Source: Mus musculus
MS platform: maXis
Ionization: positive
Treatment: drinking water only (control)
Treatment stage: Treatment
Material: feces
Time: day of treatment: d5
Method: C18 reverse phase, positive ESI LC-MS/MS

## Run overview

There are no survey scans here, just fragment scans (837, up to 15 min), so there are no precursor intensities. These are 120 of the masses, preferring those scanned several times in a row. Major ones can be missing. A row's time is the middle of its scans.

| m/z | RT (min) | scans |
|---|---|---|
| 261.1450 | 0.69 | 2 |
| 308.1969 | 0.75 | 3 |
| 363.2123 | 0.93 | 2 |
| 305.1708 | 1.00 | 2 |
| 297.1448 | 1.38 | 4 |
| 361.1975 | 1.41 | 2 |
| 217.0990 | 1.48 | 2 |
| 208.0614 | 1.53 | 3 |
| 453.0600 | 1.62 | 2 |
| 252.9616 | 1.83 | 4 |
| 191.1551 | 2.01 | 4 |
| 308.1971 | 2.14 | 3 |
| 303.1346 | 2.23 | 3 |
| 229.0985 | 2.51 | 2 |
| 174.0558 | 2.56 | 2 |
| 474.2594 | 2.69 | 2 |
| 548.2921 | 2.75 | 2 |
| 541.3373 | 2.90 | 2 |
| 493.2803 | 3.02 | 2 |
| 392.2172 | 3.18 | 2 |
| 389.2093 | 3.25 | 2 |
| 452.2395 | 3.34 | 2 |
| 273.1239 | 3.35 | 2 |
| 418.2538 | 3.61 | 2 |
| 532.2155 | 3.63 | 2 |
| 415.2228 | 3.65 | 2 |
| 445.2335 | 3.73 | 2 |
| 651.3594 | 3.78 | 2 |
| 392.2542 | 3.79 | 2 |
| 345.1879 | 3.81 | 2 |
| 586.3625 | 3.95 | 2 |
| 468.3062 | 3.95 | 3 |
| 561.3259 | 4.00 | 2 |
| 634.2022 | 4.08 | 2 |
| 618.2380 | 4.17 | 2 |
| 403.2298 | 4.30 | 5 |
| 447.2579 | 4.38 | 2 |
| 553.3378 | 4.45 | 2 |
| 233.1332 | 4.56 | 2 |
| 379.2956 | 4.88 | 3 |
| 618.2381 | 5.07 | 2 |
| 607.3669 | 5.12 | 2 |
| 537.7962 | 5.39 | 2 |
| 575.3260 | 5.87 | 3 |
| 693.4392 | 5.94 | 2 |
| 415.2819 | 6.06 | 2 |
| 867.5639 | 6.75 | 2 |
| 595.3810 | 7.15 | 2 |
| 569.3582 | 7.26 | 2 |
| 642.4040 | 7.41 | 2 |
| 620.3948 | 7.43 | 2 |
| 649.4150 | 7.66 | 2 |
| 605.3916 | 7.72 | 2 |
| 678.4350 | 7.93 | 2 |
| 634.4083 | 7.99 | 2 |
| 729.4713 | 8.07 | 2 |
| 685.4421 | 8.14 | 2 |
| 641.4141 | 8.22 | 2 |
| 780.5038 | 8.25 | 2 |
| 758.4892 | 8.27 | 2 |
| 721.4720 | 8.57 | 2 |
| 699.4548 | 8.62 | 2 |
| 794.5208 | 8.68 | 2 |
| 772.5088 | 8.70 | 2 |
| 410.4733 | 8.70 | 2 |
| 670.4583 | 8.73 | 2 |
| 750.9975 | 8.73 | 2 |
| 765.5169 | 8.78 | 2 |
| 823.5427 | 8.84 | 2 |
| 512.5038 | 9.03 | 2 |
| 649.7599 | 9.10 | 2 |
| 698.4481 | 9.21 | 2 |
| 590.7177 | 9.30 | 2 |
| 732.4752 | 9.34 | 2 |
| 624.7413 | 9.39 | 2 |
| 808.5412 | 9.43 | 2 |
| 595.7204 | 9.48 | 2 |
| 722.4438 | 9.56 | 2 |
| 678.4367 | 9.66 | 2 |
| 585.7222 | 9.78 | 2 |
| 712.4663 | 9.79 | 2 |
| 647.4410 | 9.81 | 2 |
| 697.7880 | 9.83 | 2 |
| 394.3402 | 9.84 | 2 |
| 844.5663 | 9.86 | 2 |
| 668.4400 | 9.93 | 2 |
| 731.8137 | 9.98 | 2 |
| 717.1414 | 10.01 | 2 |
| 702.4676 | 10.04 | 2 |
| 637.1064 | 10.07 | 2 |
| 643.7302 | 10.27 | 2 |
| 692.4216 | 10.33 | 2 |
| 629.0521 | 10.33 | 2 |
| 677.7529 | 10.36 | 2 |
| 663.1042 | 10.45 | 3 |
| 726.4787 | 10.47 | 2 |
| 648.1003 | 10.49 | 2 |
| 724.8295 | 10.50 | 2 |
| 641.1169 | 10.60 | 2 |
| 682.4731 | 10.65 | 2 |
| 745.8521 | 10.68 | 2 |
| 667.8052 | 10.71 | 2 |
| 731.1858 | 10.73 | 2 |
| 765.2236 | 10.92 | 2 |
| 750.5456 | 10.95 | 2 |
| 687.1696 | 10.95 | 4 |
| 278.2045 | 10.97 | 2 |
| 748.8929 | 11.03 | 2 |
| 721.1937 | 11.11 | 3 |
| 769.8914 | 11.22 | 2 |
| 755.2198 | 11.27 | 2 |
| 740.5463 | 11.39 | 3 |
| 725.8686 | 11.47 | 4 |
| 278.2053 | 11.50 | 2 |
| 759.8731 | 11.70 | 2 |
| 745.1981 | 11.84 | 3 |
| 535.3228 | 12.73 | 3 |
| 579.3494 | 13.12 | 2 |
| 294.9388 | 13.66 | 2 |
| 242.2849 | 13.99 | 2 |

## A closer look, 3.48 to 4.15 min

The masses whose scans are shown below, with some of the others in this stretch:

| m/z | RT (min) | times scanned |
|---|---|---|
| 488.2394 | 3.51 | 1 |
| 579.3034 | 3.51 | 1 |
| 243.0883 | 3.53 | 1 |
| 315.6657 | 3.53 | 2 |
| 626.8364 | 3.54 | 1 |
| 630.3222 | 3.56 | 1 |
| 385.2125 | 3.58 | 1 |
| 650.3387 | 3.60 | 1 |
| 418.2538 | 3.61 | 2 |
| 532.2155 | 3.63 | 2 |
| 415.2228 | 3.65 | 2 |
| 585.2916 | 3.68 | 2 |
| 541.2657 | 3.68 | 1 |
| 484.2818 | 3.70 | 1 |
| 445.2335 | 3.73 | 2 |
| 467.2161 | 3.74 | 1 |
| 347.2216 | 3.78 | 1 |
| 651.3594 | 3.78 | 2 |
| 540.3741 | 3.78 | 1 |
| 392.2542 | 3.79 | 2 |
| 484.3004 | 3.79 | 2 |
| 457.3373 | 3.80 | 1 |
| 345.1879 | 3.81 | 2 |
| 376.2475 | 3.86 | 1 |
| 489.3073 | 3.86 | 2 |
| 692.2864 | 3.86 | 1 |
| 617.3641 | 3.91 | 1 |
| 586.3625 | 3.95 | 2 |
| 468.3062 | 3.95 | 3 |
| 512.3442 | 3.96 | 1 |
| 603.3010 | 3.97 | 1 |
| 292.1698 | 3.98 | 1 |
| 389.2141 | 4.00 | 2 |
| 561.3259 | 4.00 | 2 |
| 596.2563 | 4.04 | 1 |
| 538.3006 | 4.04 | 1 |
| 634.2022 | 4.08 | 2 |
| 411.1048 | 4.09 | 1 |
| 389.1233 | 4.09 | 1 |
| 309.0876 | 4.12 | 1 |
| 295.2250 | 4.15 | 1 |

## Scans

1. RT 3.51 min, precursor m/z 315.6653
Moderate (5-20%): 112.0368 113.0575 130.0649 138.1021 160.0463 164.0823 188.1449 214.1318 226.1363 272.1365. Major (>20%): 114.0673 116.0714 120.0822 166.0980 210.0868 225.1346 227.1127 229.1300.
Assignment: Formula: undetermined. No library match.

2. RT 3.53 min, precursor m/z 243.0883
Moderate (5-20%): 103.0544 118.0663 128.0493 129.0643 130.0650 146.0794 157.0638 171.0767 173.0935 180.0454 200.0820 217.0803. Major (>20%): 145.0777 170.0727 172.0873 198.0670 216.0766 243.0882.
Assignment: Level 3: C12H10N4O2 | [M+H]+ | lumichrome or isomer | Cc1cc2nc3[nH]c(=O)[nH]c(=O)c3nc2cc1C. (Pteridines and derivatives)

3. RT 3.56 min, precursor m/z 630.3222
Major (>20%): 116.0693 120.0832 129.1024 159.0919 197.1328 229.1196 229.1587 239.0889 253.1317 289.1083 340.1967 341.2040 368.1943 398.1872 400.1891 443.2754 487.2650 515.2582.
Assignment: Fragments with one fitting formula: 159.0919 C10H11N2+. Commonly read as 159.0919 (tryptophan immonium), though other structures fit. Formula: undetermined. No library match.

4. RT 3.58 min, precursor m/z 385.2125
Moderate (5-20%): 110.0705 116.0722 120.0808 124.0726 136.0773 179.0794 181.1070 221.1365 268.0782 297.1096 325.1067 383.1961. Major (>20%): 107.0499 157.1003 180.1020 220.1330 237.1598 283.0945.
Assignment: Composition C22H29N2O4+; not identified further.

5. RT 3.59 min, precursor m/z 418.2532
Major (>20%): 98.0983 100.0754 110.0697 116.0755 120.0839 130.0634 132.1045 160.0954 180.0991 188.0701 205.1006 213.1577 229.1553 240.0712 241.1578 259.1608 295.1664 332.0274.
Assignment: Formula: undetermined. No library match.

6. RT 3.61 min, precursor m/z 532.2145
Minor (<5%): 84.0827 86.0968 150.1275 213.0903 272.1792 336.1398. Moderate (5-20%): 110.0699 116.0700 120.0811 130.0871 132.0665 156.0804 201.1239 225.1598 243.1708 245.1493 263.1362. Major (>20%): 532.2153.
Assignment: Fragments with one fitting formula: 156.0804 C11H10N+, 132.0665 C5H10NO3+, 130.0871 C6H12NO2+, 120.0811 C8H10N+, 116.0700 C5H10NO2+. Commonly read as 120.0811 (phenylalanine immonium), though other structures fit. Ranked ion formulas (unconfirmed): C22H34N3O12+ 0.17. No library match.

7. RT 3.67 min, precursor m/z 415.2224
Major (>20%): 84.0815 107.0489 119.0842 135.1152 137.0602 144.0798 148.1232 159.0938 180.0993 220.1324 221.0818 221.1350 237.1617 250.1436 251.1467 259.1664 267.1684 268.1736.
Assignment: Peaks explained: 220.1324 C13H18NO2+, 137.0602 C8H9O2+. Ion formula probably C23H31N2O5+.

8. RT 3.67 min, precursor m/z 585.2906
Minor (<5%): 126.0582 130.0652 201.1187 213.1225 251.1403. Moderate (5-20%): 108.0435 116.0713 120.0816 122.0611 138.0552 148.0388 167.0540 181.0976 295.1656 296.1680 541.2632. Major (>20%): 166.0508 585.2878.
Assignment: Fragments with one fitting formula: 122.0611 C7H8NO+, 120.0816 C8H10N+, 116.0713 C5H10NO2+. Formula: undetermined. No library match.

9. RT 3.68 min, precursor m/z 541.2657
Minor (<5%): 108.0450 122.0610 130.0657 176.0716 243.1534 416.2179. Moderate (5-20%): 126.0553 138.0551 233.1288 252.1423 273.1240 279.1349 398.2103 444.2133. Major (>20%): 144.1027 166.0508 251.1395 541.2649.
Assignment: Fragments with one fitting formula: 144.1027 C7H14NO2+, 126.0553 C6H8NO2+. Formula: undetermined. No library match.

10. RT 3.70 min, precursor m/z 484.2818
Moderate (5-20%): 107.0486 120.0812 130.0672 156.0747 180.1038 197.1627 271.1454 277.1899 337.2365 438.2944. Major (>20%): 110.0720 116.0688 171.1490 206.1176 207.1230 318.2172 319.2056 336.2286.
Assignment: Assigned product ions: 336.2286 C18H30N3O3+, 318.2172 C18H28N3O2+, 206.1176 C12H16NO2+, 110.0720 C5H8N3+. Ion C27H38N3O5+, likely [M+H]+ of C27H37N3O5; structure open.
Candidates for C27H37N3O5 [M+H]+, with the chance of each:
- CC(=O)NCCCCN(CCCNC(=O)CCc1ccc(O)cc1)C(=O)CCc1ccc(O)cc1 38%
- other 62%

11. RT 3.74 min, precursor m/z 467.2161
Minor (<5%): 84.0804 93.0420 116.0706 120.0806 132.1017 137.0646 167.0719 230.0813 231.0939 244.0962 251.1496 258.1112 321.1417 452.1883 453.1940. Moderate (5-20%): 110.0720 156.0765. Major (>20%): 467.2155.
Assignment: Ion formula probably C24H32N2NaO6+. This ion alone may not settle the call.

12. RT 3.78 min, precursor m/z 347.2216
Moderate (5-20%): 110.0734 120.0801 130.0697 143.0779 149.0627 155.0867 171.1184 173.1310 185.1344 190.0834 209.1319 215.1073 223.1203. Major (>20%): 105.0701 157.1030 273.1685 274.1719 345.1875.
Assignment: Fragments with one fitting formula: 155.0867 C12H11+, 120.0801 C8H10N+, 105.0701 C8H9+. Formula: undetermined. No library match.

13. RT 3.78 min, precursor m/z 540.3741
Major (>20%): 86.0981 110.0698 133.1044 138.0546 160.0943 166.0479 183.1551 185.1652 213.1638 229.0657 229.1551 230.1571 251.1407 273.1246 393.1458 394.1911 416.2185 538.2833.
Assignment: Ion formula probably C27H50N5O6+. The call may need more than this one scan.
Candidates for C27H49N5O6 [M+H]+, with the chance of each:
- CCCCCCCCCCCC(=O)NC(CC(N)=O)C(=O)NC(CCC(N)=O)C(=O)NC(C=O)CC(C)C 35%
- other 65%

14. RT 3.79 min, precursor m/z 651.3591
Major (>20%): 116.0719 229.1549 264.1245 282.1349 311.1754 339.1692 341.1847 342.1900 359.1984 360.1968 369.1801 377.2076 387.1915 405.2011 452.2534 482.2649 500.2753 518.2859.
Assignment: Fragments: 387.1915 C21H27N2O5+, 369.1801 C21H25N2O4+, 359.1984 C20H27N2O4+, 341.1847 C20H25N2O3+, 311.1754 C19H23N2O2+, 264.1245 C14H18NO4+. Ion C32H51N4O10+, likely [M+H]+ of C32H50N4O10; structure open. Class: Carboxylic acids and derivatives.
Candidates for C32H50N4O10 [M+H]+, with the chance of each:
- CC(C)CC(NC(=O)C(Cc1ccccc1)NCC(=O)C(O)C(O)C(O)CO)C(=O)NC(CC(C)C)C(=O)N1CCCC1C(=O)O (in silico) 18%
- other 82%

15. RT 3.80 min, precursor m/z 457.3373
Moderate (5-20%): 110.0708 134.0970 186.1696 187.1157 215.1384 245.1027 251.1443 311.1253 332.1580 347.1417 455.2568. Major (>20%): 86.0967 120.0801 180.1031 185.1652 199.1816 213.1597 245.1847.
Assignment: Fragments with one fitting formula: 134.0970 C9H12N+, 120.0801 C8H10N+, 110.0708 C5H8N3+, 86.0967 C5H12N+. Commonly read as 120.0801 (phenylalanine immonium), 86.0967 (leucine or isoleucine immonium), though other structures fit. Formula: undetermined. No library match.

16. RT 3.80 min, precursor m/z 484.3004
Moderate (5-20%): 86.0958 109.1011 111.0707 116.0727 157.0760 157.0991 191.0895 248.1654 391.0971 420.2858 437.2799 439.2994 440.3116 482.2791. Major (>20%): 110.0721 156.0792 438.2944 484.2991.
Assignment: Losses from the precursor: CO2 to 440.3116, CH2O2 to 438.2944, CH2O2 + H2O to 420.2858. Fragments with one fitting formula: 157.0760 C10H9N2+, 109.1011 C8H13+, 86.0958 C5H12N+. Commonly read as 86.0958 (leucine or isoleucine immonium), though other structures fit. Ranked ion formulas (unconfirmed): C24H42N3O7+ 0.17. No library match.

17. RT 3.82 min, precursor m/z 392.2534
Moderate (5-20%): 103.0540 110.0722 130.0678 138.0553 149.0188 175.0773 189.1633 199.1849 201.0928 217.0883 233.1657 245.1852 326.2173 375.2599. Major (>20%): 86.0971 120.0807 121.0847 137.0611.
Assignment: Ion formula probably C21H34N3O4+.
Candidates for C21H33N3O4 [M+H]+, with the chance of each:
- Phe-Ile-Ile, CCC(C)C(NC(=O)C(NC(=O)C(N)Cc1ccccc1)C(C)CC)C(=O)O 14%
- Phe-Leu-Ile, CCC(C)C(NC(=O)C(CC(C)C)NC(=O)C(N)Cc1ccccc1)C(=O)O 11%
- Phe-Leu-Leu, CC(C)CC(NC(=O)C(CC(C)C)NC(=O)C(N)Cc1ccccc1)C(=O)O 8%
- Phe-Ile-Leu, CCC(C)C(NC(=O)C(N)Cc1ccccc1)C(=O)NC(CC(C)C)C(=O)O 7%
- Leu-Phe-Leu, CC(C)CC(N)C(=O)NC(Cc1ccccc1)C(=O)NC(CC(C)C)C(=O)O 5%
- other 55%

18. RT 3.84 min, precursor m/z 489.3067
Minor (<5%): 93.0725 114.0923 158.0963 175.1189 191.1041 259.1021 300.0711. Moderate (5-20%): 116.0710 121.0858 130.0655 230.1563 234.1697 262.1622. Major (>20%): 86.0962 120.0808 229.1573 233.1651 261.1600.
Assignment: Ion C26H41N4O5+, likely [M+H]+ of C26H40N4O5; structure open. Class: Polypeptides.

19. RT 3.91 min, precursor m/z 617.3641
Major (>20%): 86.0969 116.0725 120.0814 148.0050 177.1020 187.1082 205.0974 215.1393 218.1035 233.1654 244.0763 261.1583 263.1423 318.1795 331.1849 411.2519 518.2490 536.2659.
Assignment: Ion formula probably C31H49N6O7+. A better scan would help confirm this.

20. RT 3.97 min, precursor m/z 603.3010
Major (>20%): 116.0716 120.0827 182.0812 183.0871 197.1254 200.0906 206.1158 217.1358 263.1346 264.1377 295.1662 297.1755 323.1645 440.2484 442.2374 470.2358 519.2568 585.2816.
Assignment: Ion C30H43N4O9+, likely [M+H]+ of C30H42N4O9; structure open. A better scan would help confirm this.

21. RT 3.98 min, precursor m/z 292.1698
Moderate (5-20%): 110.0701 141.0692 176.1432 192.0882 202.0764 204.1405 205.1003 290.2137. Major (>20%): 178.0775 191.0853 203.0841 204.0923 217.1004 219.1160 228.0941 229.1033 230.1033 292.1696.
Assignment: Ion formula probably C20H22NO+. A better scan would help confirm this.

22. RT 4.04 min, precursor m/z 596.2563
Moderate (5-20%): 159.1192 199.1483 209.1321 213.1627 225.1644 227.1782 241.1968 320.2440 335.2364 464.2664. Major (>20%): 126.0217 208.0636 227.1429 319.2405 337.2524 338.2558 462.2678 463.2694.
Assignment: [M+H]+ of C26H45NO10S2; a weak lead is 3-Sulfocholyltaurine, CC(CCC(=O)NCCS(=O)(=O)O)C1CCC2C3C(O)CC4CC(OS(=O)(=O)O)CCC4(C)C3CC(O)C12C or something close to it.
Candidates for C26H45NO10S2 [M+H]+, with the chance of each:
- 3-Sulfocholyltaurine, CC(CCC(=O)NCCS(=O)(=O)O)C1CCC2C3C(O)CC4CC(OS(=O)(=O)O)CCC4(C)C3CC(O)C12C 40%
- CC(CCC(=O)NCCS(=O)(=O)O)C1CCC2C3C(OS(=O)(=O)O)CC4CC(O)CCC4(C)C3CC(O)C12C 13%
- CC(CCC(=O)NCCS(=O)(=O)O)C1CCC2C3C(OS(=O)(=O)O)C(O)C4CC(O)CCC4(C)C3CCC12C 6%
- other 41%

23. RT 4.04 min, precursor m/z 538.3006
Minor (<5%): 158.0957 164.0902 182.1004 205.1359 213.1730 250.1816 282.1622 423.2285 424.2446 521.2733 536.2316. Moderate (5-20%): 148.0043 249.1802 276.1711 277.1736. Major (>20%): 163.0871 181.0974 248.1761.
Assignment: Formula: undetermined. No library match.

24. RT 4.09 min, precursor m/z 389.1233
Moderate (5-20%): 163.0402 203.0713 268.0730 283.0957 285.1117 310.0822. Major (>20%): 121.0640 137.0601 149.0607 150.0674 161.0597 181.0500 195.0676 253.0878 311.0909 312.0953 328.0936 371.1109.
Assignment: Assigned product ions: 311.0909 C18H15O5+, 149.0607 C9H9O2+. Ion C20H21O8+, likely [M+H]+ of C20H20O8; structure open.

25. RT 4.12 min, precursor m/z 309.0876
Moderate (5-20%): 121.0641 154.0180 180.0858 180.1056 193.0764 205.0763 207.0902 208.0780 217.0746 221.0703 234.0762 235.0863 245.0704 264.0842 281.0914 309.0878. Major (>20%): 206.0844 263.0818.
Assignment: Losses from the precursor: CH2O2 to 263.0818, C2H2O3 to 235.0863. Fragments: 281.0914 C16H13N2O3+, 263.0818 C16H11N2O2+, 235.0863 C15H11N2O+, 205.0763 C14H9N2+. Likely Flazin, O=C(O)c1cc2c([nH]c3ccccc32)c(-c2ccc(CO)o2)n1 (C17H12N2O4, [M+H]+).
Candidates for C17H12N2O4 [M+H]+, with the chance of each:
- Flazin, O=C(O)c1cc2c([nH]c3ccccc32)c(-c2ccc(CO)o2)n1 78%
- other 22%

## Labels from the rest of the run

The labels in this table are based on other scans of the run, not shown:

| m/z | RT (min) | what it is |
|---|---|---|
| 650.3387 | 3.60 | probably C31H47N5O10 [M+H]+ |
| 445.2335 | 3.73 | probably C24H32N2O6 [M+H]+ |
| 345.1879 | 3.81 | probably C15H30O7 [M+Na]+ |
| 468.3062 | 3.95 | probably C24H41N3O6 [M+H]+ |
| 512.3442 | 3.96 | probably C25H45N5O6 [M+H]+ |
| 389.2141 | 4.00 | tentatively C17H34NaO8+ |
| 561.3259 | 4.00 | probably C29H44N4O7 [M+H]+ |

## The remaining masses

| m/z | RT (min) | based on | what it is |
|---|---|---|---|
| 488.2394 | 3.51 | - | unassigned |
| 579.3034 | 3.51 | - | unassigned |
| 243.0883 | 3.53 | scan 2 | tentatively lumichrome or an isomer, C12H10N4O2 [M+H]+ |
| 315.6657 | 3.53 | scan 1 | unassigned |
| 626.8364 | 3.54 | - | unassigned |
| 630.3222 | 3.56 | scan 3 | unassigned |
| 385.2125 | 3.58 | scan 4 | C22H29N2O4+ |
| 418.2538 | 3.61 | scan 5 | unassigned |
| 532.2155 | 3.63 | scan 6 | unassigned |
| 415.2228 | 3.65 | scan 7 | tentatively C23H31N2O5+ |
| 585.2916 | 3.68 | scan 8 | unassigned |
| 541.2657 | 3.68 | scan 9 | unassigned |
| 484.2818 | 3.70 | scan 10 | probably C27H37N3O5 [M+H]+ |
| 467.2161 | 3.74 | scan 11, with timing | probably [M+Na]+ of the molecule that gives 445.2335 (C24H32N2O6) |
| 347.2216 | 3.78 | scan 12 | unassigned |
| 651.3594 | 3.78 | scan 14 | probably C32H50N4O10 [M+H]+ |
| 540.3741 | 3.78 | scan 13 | tentatively C27H50N5O6+ |
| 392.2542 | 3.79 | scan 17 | tentatively C21H34N3O4+ |
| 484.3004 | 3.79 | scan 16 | unassigned |
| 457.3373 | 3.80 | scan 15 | unassigned |
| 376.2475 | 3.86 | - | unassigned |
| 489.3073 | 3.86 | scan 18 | probably C26H40N4O5 [M+H]+ |
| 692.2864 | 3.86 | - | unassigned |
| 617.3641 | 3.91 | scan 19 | tentatively C31H49N6O7+ |
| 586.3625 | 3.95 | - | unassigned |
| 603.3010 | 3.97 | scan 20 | probably C30H42N4O9 [M+H]+ |
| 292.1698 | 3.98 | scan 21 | tentatively C20H22NO+ |
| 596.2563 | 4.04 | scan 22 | tentatively 3-Sulfocholyltaurine or an isomer, C26H45NO10S2 [M+H]+ |
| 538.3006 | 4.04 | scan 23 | unassigned |
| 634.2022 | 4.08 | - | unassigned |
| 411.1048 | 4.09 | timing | probably [M+Na]+ of the molecule that gives 389.1233 (C20H20O8) |
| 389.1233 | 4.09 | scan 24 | probably C20H20O8 [M+H]+ |
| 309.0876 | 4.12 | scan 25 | likely Flazin, C17H12N2O4 [M+H]+ |
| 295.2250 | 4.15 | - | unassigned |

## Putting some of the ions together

- At 3.73 min, 2 masses probably come from one molecule, C24H32N2O6: 445.2335 [M+H]+ and 467.2161 [M+Na]+.
- At 4.09 min, 2 masses probably come from one molecule, C20H20O8: 389.1233 [M+H]+ and 411.1048 [M+Na]+.